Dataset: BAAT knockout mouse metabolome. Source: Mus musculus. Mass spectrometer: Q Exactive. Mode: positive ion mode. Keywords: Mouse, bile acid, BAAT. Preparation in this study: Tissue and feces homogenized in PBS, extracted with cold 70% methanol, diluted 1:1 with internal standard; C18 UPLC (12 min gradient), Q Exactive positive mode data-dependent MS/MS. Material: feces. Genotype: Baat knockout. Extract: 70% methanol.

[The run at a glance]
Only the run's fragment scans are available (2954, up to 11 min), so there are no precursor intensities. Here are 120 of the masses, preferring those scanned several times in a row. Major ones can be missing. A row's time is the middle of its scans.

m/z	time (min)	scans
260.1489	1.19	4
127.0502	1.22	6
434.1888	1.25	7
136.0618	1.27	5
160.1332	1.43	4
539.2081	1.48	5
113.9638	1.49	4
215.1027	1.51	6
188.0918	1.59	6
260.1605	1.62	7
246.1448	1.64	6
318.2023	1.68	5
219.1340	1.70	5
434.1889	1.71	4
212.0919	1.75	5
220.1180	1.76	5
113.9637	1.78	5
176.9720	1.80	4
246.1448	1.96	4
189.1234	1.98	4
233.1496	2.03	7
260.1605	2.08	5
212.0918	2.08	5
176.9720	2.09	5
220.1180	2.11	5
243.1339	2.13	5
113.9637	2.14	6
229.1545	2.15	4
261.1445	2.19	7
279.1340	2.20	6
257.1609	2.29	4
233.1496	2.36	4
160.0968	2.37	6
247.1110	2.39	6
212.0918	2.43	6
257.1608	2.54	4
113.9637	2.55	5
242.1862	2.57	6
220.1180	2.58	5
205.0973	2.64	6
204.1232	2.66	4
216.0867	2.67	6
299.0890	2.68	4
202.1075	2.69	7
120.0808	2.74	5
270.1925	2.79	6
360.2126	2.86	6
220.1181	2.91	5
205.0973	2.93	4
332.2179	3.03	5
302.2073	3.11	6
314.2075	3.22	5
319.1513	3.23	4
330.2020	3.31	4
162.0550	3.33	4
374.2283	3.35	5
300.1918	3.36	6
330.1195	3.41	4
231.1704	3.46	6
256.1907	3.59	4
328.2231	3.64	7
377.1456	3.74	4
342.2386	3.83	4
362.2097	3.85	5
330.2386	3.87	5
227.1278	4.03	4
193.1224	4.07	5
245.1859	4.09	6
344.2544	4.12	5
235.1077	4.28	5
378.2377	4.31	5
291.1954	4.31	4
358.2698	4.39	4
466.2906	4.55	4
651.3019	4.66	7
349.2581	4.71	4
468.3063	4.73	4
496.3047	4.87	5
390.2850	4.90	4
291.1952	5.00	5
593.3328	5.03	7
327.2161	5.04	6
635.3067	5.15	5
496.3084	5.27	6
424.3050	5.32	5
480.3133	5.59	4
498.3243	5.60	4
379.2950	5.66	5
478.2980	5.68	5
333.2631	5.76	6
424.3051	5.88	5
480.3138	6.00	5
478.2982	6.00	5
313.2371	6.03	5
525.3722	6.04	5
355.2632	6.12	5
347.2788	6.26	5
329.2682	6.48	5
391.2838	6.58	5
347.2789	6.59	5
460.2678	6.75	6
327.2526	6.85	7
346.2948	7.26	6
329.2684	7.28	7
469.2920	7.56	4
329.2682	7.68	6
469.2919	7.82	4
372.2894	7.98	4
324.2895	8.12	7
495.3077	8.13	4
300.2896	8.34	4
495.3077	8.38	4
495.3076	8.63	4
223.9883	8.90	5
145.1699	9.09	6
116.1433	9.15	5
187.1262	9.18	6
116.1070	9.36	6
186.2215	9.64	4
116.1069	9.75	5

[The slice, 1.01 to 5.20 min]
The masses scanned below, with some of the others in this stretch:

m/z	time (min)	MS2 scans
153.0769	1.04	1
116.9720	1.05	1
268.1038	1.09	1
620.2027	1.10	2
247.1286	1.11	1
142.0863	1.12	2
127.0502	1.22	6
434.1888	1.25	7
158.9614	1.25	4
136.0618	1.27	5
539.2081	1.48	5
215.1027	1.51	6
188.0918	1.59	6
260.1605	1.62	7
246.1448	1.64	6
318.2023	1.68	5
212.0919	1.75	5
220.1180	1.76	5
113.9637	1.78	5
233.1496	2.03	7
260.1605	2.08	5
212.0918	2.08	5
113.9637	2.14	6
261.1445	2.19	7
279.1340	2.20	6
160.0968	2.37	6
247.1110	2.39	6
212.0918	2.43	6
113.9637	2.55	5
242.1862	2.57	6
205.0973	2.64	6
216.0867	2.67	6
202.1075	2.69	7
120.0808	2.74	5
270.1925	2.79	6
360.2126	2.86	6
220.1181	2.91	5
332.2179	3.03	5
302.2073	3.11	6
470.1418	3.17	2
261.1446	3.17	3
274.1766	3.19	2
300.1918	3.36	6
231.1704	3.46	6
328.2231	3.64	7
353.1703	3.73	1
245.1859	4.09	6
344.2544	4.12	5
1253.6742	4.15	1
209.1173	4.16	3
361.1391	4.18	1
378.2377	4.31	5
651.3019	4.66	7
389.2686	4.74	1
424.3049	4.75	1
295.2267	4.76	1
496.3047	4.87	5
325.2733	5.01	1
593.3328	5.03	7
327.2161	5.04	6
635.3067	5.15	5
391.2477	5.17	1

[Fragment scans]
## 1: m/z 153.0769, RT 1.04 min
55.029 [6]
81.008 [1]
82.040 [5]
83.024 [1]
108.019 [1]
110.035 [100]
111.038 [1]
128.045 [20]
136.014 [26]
Ion formula C6H9N4O+; adduct and structure open. (p = 0.99).
Fragment ions:
  55.029 C2H3N2+ (C4H6N2O lost)
  82.040 C3H4N3+ (C3H5NO lost)
  110.035 C4H4N3O+ (C2H5N lost)

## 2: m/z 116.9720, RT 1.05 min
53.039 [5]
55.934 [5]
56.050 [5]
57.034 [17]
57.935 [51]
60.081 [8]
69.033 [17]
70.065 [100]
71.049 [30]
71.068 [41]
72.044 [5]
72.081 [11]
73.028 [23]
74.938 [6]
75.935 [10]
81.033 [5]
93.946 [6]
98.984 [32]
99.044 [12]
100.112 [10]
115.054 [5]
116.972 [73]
Unassigned.

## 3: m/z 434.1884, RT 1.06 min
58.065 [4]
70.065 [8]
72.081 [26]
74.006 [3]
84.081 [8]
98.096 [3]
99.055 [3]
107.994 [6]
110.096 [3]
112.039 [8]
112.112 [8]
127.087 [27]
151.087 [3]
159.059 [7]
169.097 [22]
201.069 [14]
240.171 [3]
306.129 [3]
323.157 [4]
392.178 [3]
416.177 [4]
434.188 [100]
C17H32N5O4S2+; most likely C17H31N5O4S2 as [M+H]+. No structure assigned. (p = 0.85). Likely class: Carboxylic acids and derivatives.
Fragment ions:
  58.065 C3H8N+
  70.065 C4H8N+
  72.081 C4H10N+
  74.006 C2H4NS+
  84.081 C5H10N+
  98.096 C6H12N+
  99.055 C4H7N2O+
  107.994 C2H6NS2+
  110.096 C7H12N+
  112.039 C5H6NO2+
  112.112 C7H14N+
  127.087 C6H11N2O+
  151.087 C8H11N2O+
  159.059 C6H11N2OS+
  169.097 C8H13N2O2+
  240.171 C12H22N3O2+
  306.129 C12H24N3O2S2+
  323.157 C12H27N4O2S2+
  392.178 C15H30N5O3S2+ (C2H2O lost)
  434.188 precursor

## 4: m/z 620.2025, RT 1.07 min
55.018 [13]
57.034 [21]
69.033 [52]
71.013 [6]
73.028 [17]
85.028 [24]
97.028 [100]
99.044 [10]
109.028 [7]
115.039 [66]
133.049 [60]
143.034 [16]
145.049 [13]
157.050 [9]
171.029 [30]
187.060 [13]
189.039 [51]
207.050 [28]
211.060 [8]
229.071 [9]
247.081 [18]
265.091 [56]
C22H38NO19+; most likely C22H34O19 as [M+NH4]+. No structure assigned. (p = 0.84). Likely class: Organooxygen compounds.
Ranked candidates for C22H34O19 [M+NH4]+:
  Ribocitrin, O=C(O)CCC(CC(=O)O)(OC1OC(CO)C(OC2OC(CO)C(O)C2OC2OC(CO)C(O)C2O)C1O)C(=O)O, p=0.43
  O=C(O)CCC(CC(=O)O)(OC1OC(CO)C(OC2OC(CO)C(O)C2O)C1OC1OC(CO)C(O)C1O)C(=O)O, p=0.11
  something else, p=0.46
Fragment ions:
  55.018 C3H3O+
  57.034 C3H5O+
  69.033 C4H5O+
  71.013 C3H3O2+
  73.028 C3H5O2+
  85.028 C4H5O2+
  97.028 C5H5O2+
  99.044 C5H7O2+
  109.028 C6H5O2+
  115.039 C5H7O3+
  133.049 C5H9O4+
  143.034 C6H7O4+
  145.049 C6H9O4+
  157.050 C7H9O4+
  171.029 C7H7O5+
  187.060 C8H11O5+
  189.039 C7H9O6+
  207.050 C7H11O7+
  211.060 C10H11O5+
  229.071 C10H13O6+
  247.081 C10H15O7+
  265.091 C10H17O8+

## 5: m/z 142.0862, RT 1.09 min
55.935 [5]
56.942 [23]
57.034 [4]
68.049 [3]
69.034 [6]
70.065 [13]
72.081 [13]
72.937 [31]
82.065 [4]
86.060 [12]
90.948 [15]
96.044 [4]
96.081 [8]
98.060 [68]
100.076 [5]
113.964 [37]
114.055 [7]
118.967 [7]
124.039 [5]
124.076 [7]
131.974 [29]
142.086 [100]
Ion formula C7H12NO2+; adduct and structure open.

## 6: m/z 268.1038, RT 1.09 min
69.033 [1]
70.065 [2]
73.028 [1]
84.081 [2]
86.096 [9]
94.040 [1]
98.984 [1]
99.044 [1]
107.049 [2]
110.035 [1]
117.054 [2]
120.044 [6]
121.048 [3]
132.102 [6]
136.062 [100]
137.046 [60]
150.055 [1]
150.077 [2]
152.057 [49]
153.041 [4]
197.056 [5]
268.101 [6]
Likely Adenosine, Nc1ncnc2c1ncn2C1OC(CO)C(O)C1O (C10H13N5O4, [M+H]+). (p = 0.78).
Ranked candidates for C10H13N5O4 [M+H]+:
  Adenosine, Nc1ncnc2c1ncn2C1OC(CO)C(O)C1O, p=0.78
  something else, p=0.22
Fragment ions:
  120.044 C7H6NO+
  136.062 C5H6N5+ protonated adenine
  137.046 C5H5N4O+
  152.057 C5H6N5O+
  153.041 C5H5N4O2+
  197.056 C8H9N2O4+ (C2H5N3 lost)
  268.101 precursor

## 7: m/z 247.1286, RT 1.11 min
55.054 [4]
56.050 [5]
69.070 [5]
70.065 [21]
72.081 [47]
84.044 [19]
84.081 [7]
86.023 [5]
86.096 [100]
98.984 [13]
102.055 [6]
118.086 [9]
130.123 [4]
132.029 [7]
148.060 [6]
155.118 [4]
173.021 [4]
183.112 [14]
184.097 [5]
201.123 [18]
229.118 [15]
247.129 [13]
C10H19N2O5+; most likely C10H18N2O5 as [M+H]+. No structure assigned. (p = 0.96). Likely class: Carboxylic acids and derivatives.
Ranked candidates for C10H18N2O5 [M+H]+:
  Ile-Asp, CCC(C)C(N)C(=O)NC(CC(=O)O)C(=O)O, p=0.13
  Leu-Asp, CC(C)CC(N)C(=O)NC(CC(=O)O)C(=O)O, p=0.11
  Asp-Ile, CCC(C)C(NC(=O)C(N)CC(=O)O)C(=O)O, p=0.07
  something else, p=0.69
Fragment ions:
  56.050 C3H6N+
  69.070 C5H9+
  70.065 C4H8N+
  72.081 C4H10N+
  84.044 C4H6NO+
  84.081 C5H10N+
  86.023 C3H4NO2+
  86.096 C5H12N+
  102.055 C4H8NO2+
  118.086 C5H12NO2+
  132.029 C4H6NO4+
  148.060 C5H10NO4+ (C5H9NO lost)
  183.112 C9H15N2O2+ (CH2O2 + H2O lost)
  184.097 C9H14NO3+ (CH5NO2 lost)
  201.123 C9H17N2O3+ (CH2O2 lost)
  229.118 C10H17N2O4+ (H2O lost)
  247.129 precursor

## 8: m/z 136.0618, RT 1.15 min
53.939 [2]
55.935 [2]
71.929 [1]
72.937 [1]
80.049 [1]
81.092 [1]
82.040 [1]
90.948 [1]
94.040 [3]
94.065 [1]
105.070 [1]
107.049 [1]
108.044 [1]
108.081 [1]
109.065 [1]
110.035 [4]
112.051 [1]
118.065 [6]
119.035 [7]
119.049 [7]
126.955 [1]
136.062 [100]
Ion formula C5H6N5+; adduct and structure open.

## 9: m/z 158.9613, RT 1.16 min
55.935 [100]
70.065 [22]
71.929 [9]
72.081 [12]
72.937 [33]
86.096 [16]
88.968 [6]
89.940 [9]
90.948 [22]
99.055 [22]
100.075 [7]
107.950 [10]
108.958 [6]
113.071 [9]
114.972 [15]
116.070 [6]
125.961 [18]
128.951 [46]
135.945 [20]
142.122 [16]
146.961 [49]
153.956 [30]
Likely salt cluster ion. (p = 0.80)

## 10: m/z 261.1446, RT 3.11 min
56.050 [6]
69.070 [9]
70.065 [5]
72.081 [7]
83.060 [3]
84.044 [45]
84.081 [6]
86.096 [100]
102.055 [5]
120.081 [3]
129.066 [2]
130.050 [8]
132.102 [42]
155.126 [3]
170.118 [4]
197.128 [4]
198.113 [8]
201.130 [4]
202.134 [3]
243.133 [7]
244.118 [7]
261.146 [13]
Formula C11H20N2O5, ion [M+H]+. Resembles gamma-Glutamylleucine (CC(C)CC(NC(=O)CCC(N)C(=O)O)C(=O)O) but not peak for peak; possibly an isomer. (Organic acids and derivatives / Carboxylic acids and derivatives).
Fragment ions:
  56.050 C3H6N+
  84.044 C4H6NO+
  86.096 C5H12N+
  102.055 C4H8NO2+
  130.050 C5H8NO3+
  132.102 C6H14NO2+
  170.118 C9H16NO2+ (C2H5NO3 lost)
  198.113 C10H16NO3+ (CH5NO2 lost)
  244.118 C11H18NO5+ (NH3 lost)
  261.146 precursor

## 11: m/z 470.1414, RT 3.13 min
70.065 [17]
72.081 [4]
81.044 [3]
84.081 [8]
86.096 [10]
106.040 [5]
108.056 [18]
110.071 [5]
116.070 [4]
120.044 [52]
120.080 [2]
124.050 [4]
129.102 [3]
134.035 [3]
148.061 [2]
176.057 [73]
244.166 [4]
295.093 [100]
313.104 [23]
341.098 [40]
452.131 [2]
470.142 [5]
C20H20N7O7+; most likely C20H19N7O7 as [M+H]+. No structure assigned. (p = 0.95). Likely class: Carboxylic acids and derivatives.
Ranked candidates for C20H19N7O7 [M+H]+:
  N=c1nc(O)c2nc(CN(C=O)c3ccc(C(=O)NC(CCC(=O)O)C(=O)O)cc3)cnc2[nH]1, p=0.45
  something else, p=0.55
Fragment ions:
  70.065 C4H8N+
  72.081 C4H10N+
  84.081 C5H10N+
  86.096 C5H12N+
  106.040 C5H4N3+
  108.056 C5H6N3+
  110.071 C5H8N3+
  116.070 C5H10NO2+
  120.044 C7H6NO+
  176.057 C7H6N5O+
  295.093 C14H11N6O2+
  313.104 C14H13N6O3+
  341.098 C15H13N6O4+
  470.142 precursor

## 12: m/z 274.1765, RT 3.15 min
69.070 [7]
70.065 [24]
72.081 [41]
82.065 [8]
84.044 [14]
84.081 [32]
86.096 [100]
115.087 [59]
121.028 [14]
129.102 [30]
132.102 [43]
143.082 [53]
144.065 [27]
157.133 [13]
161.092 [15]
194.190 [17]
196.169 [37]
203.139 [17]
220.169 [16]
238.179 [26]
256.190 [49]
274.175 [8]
C12H24N3O4+; most likely C12H23N3O4 as [M+H]+. No structure assigned. (p = 0.90).
Fragment ions:
  69.070 C5H9+
  70.065 C4H8N+
  72.081 C4H10N+
  82.065 C5H8N+
  84.044 C4H6NO+
  84.081 C5H10N+
  86.096 C5H12N+
  115.087 C5H11N2O+
  121.028 C7H5O2+
  129.102 C6H13N2O+
  132.102 C6H14NO2+
  143.082 C6H11N2O2+
  144.065 C6H10NO3+
  157.133 C8H17N2O+
  161.092 C6H13N2O3+
  203.139 C9H19N2O3+ (C3H5NO lost)
  274.175 precursor

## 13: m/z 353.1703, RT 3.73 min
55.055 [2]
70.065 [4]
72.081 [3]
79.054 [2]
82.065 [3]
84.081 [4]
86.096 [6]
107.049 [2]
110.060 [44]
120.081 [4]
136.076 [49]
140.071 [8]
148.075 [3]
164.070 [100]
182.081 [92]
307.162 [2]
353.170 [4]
Tentative composition C17H25N2O6+. Another ion of the same compound would help confirm this. (p = 0.55).
Fragment ions:
  70.065 C4H8N+
  84.081 C5H10N+
  86.096 C5H12N+
  110.060 C6H8NO+
  136.076 C8H10NO+
  140.071 C7H10NO2+
  164.070 C9H10NO2+
  182.081 C9H12NO3+
  353.170 precursor

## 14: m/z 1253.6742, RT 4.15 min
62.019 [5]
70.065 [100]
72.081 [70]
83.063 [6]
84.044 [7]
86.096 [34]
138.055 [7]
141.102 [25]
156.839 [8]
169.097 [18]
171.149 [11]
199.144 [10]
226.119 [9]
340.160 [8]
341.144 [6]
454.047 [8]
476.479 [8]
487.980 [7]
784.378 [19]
By mass alone: 171.149 C9H19N2O+, 169.097 C8H13N2O2+, 141.102 C7H13N2O+, 138.055 C7H8NO2+, 86.096 C5H12N+, 84.044 C4H6NO+, 72.081 C4H10N+, 70.065 C4H8N+.

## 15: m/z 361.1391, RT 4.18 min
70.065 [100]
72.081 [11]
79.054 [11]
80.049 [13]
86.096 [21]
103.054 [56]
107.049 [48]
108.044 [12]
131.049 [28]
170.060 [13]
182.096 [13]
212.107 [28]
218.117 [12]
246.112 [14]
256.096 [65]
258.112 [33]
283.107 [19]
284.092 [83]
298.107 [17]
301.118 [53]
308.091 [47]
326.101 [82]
C18H21N2O6+; most likely C18H20N2O6 as [M+H]+. No structure assigned. This scan alone may not settle the call. (p = 0.79).
Ranked candidates for C18H20N2O6 [M+H]+:
  CC1=C(CCC(=O)O)C(=Cc2[nH]c(C=O)c(C)c2CCC(=O)O)NC1=O (in silico), p=0.07
  Cc1c(-c2[nH]c(C=O)c(CCC(=O)O)c2C)[nH]c(C=O)c1CCC(=O)O (in silico), p=0.03
  Cc1c(C=O)[nH]c(-c2[nH]c(C=O)c(C)c2CCC(=O)O)c1CCC(=O)O (in silico), p=0.03
  something else, p=0.87
Fragment ions:
  70.065 C4H8N+
  72.081 C4H10N+
  79.054 C6H7+
  80.049 C5H6N+
  86.096 C5H12N+
  103.054 C8H7+
  107.049 C7H7O+
  108.044 C6H6NO+
  131.049 C9H7O+
  170.060 C11H8NO+
  182.096 C13H12N+
  212.107 C14H14NO+
  218.117 C13H16NO2+
  246.112 C14H16NO3+
  256.096 C15H14NO3+
  258.112 C15H16NO3+
  283.107 C16H15N2O3+ (C2H6O3 lost)
  284.092 C16H14NO4+ (C2H7NO2 lost)
  298.107 C17H16NO4+ (CH5NO2 lost)
  301.118 C16H17N2O4+ (C2H4O2 lost)
  308.091 C18H14NO4+ (2 H2O + NH3 lost)
  326.101 C18H16NO5+ (H2O + NH3 lost)

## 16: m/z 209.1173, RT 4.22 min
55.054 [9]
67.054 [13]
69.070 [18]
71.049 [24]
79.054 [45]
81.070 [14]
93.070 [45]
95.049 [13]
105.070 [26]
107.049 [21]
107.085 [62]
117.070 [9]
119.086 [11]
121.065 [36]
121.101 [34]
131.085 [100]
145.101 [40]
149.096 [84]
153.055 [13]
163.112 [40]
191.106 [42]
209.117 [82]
[M+H-H2O]+ of C12H18O4; a weak lead is 12-hydroxyjasmonic acid, O=C(O)CC1CCC(=O)C1CC=CCCO or something close to it. (p = 0.64).
Ranked candidates for C12H18O4 [M+H-H2O]+:
  12-hydroxyjasmonic acid, O=C(O)CC1CCC(=O)C1CC=CCCO, p=0.23
  4'-hydroxyjasmonic acid, CC(O)C=CCC1C(=O)CCC1CC(=O)O, p=0.06
  something else, p=0.71
Fragment ions:
  55.054 C4H7+
  67.054 C5H7+
  69.070 C5H9+
  71.049 C4H7O+
  79.054 C6H7+
  81.070 C6H9+
  93.070 C7H9+
  95.049 C6H7O+
  105.070 C8H9+
  107.049 C7H7O+
  107.085 C8H11+
  117.070 C9H9+ (C3H8O3 lost)
  119.086 C9H11+ (C3H6O3 lost)
  121.065 C8H9O+ (C4H8O2 lost)
  131.085 C10H11+ (C2H6O3 lost)
  145.101 C11H13+ (CH2O2 + H2O lost)
  149.096 C10H13O+ (C2H4O2 lost)
  153.055 C8H9O3+ (C4H8 lost)
  163.112 C11H15O+ (CH2O2 lost)
  191.106 C12H15O2+ (H2O lost)
  209.117 precursor

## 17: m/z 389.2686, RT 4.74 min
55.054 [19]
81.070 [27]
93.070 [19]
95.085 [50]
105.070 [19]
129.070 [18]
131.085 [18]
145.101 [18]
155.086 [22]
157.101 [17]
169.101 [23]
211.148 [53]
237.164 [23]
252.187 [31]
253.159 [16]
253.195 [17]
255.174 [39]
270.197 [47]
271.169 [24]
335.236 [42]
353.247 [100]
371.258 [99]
Ion formula C24H37O4+; adduct and structure open. (p = 1.00). Likely class: Steroids and steroid derivatives.
Fragment ions:
  55.054 C4H7+
  81.070 C6H9+
  93.070 C7H9+
  95.085 C7H11+
  105.070 C8H9+
  129.070 C10H9+
  131.085 C10H11+
  145.101 C11H13+
  155.086 C12H11+
  157.101 C12H13+
  169.101 C13H13+
  211.148 C16H19+
  252.187 C19H24+•
  253.195 C19H25+
  255.174 C18H23O+
  270.197 C19H26O+•
  271.169 C18H23O2+
  335.236 C24H31O+ (3 H2O lost)
  353.247 C24H33O2+ (2 H2O lost)
  371.258 C24H35O3+ (H2O lost)

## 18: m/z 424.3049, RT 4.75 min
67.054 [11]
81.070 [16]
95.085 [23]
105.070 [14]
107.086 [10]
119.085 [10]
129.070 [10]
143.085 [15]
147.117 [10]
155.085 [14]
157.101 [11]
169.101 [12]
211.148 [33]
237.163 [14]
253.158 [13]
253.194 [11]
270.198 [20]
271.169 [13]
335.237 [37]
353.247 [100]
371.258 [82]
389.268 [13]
Ion formula C24H42NO5+; adduct and structure open. (p = 0.99). Likely class: Steroids and steroid derivatives.
Fragment ions:
  67.054 C5H7+
  81.070 C6H9+
  95.085 C7H11+
  105.070 C8H9+
  107.086 C8H11+
  119.085 C9H11+
  129.070 C10H9+
  143.085 C11H11+
  147.117 C11H15+
  155.085 C12H11+
  157.101 C12H13+
  169.101 C13H13+
  211.148 C16H19+
  335.237 C24H31O+
  353.247 C24H33O2+
  371.258 C24H35O3+ (2 H2O + NH3 lost)
  389.268 C24H37O4+ (H2O + NH3 lost)

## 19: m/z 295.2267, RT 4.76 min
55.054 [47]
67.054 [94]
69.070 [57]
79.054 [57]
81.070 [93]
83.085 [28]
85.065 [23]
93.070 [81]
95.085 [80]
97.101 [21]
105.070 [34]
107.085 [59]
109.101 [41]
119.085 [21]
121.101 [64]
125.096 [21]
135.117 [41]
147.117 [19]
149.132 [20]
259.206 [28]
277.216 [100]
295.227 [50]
Ion formula C18H31O3+; adduct and structure open. (p = 1.00).
Fragment ions:
  55.054 C4H7+
  67.054 C5H7+
  69.070 C5H9+
  79.054 C6H7+
  81.070 C6H9+
  83.085 C6H11+
  85.065 C5H9O+
  93.070 C7H9+
  95.085 C7H11+
  97.101 C7H13+
  105.070 C8H9+
  107.085 C8H11+
  109.101 C8H13+
  119.085 C9H11+
  125.096 C8H13O+
  135.117 C10H15+
  147.117 C11H15+
  149.132 C11H17+
  259.206 C18H27O+ (2 H2O lost)
  277.216 C18H29O2+ (H2O lost)
  295.227 precursor

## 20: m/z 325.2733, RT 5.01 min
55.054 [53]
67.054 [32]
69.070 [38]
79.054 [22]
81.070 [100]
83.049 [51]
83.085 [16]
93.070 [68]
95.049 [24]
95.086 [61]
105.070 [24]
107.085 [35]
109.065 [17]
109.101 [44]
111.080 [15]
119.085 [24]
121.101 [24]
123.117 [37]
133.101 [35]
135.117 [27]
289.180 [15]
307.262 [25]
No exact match. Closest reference: FA 18:1;O2 ([M+H-H2O]+ 297.2424), shifted by +28.0313 (+C2H4). That gives C20H37O3+. Likely change: C2H4 more (chain two carbons longer, or two methyls). The link is tentative.
Fragment ions:
  55.054 C4H7+
  67.054 C5H7+
  69.070 C5H9+
  79.054 C6H7+
  81.070 C6H9+
  83.049 C5H7O+
  83.085 C6H11+
  93.070 C7H9+
  95.086 C7H11+
  105.070 C8H9+
  107.085 C8H11+
  109.101 C8H13+
  111.080 C7H11O+
  119.085 C9H11+
  123.117 C9H15+
  133.101 C10H13+
  135.117 C10H15+
  307.262 C20H35O2+ (H2O lost)

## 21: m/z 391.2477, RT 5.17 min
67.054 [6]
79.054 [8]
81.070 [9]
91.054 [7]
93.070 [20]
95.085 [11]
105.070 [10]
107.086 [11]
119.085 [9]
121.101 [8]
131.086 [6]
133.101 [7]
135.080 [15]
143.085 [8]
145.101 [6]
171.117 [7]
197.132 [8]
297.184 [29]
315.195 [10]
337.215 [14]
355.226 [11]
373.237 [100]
Ion formula C23H35O5+; adduct and structure open. (p = 1.00).
Fragment ions:
  67.054 C5H7+
  79.054 C6H7+
  81.070 C6H9+
  91.054 C7H7+
  93.070 C7H9+
  95.085 C7H11+
  105.070 C8H9+
  107.086 C8H11+
  119.085 C9H11+
  131.086 C10H11+
  133.101 C10H13+
  135.080 C9H11O+
  143.085 C11H11+
  145.101 C11H13+
  171.117 C13H15+
  197.132 C15H17+
  297.184 C20H25O2+
  315.195 C20H27O3+ (C3H8O2 lost)
  355.226 C23H31O3+ (2 H2O lost)
  373.237 C23H33O4+ (H2O lost)

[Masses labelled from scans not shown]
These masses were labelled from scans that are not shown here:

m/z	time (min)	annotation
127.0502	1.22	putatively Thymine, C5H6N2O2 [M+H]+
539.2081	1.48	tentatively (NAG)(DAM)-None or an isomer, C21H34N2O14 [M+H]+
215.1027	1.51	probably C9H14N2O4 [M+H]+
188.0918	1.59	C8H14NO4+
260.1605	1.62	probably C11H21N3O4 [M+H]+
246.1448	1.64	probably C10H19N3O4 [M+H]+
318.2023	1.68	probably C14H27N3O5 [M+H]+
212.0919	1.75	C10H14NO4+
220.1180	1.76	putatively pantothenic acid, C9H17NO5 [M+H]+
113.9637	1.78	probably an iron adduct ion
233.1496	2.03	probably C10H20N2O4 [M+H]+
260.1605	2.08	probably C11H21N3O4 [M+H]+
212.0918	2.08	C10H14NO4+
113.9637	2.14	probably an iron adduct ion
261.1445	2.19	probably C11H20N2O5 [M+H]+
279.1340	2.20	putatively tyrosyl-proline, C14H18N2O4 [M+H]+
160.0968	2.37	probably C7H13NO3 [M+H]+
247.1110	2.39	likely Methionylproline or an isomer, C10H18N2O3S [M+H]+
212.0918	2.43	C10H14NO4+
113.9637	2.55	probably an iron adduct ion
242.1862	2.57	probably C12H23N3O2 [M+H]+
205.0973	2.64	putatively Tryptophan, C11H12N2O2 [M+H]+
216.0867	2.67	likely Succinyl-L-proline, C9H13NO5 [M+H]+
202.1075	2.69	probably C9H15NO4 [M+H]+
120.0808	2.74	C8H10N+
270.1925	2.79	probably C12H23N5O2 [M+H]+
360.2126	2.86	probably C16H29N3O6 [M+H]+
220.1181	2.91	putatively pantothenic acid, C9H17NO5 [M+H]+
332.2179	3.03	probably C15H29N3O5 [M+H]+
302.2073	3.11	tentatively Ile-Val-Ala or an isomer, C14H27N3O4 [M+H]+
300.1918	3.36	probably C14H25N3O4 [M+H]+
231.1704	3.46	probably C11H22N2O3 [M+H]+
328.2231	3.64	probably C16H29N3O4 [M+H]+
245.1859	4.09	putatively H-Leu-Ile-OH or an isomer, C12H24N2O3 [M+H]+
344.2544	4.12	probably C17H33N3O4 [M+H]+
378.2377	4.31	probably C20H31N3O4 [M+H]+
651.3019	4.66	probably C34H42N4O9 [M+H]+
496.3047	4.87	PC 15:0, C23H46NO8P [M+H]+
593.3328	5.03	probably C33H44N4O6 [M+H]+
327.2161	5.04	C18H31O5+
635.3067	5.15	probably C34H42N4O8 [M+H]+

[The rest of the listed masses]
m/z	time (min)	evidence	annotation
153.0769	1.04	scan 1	C6H9N4O+
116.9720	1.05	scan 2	no label
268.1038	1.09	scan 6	likely Adenosine, C10H13N5O4 [M+H]+
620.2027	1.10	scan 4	probably C22H34O19 [M+NH4]+
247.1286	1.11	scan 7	probably C10H18N2O5 [M+H]+
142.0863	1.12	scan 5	probably C7H12NO2+
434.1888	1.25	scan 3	probably C17H31N5O4S2 [M+H]+
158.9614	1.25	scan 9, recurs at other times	probably a salt cluster ion (perhaps background, or a peak's tail)
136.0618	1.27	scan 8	probably C5H6N5+
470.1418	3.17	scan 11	probably C20H19N7O7 [M+H]+
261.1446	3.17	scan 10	tentatively gamma-Glutamylleucine or an isomer, C11H20N2O5 [M+H]+
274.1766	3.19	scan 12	probably C12H23N3O4 [M+H]+
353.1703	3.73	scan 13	tentatively C17H25N2O6+
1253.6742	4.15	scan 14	no label
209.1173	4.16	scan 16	tentatively 12-hydroxyjasmonic acid or an isomer, C12H18O4 [M+H-H2O]+
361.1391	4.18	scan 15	probably C18H20N2O6 [M+H]+
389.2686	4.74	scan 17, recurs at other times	C24H37O4+ (perhaps background, or a peak's tail)
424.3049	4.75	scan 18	C24H42NO5+
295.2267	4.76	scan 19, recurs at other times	C18H31O3+ (perhaps background, or a peak's tail)
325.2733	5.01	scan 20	C20H37O3+
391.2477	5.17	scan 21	C23H35O5+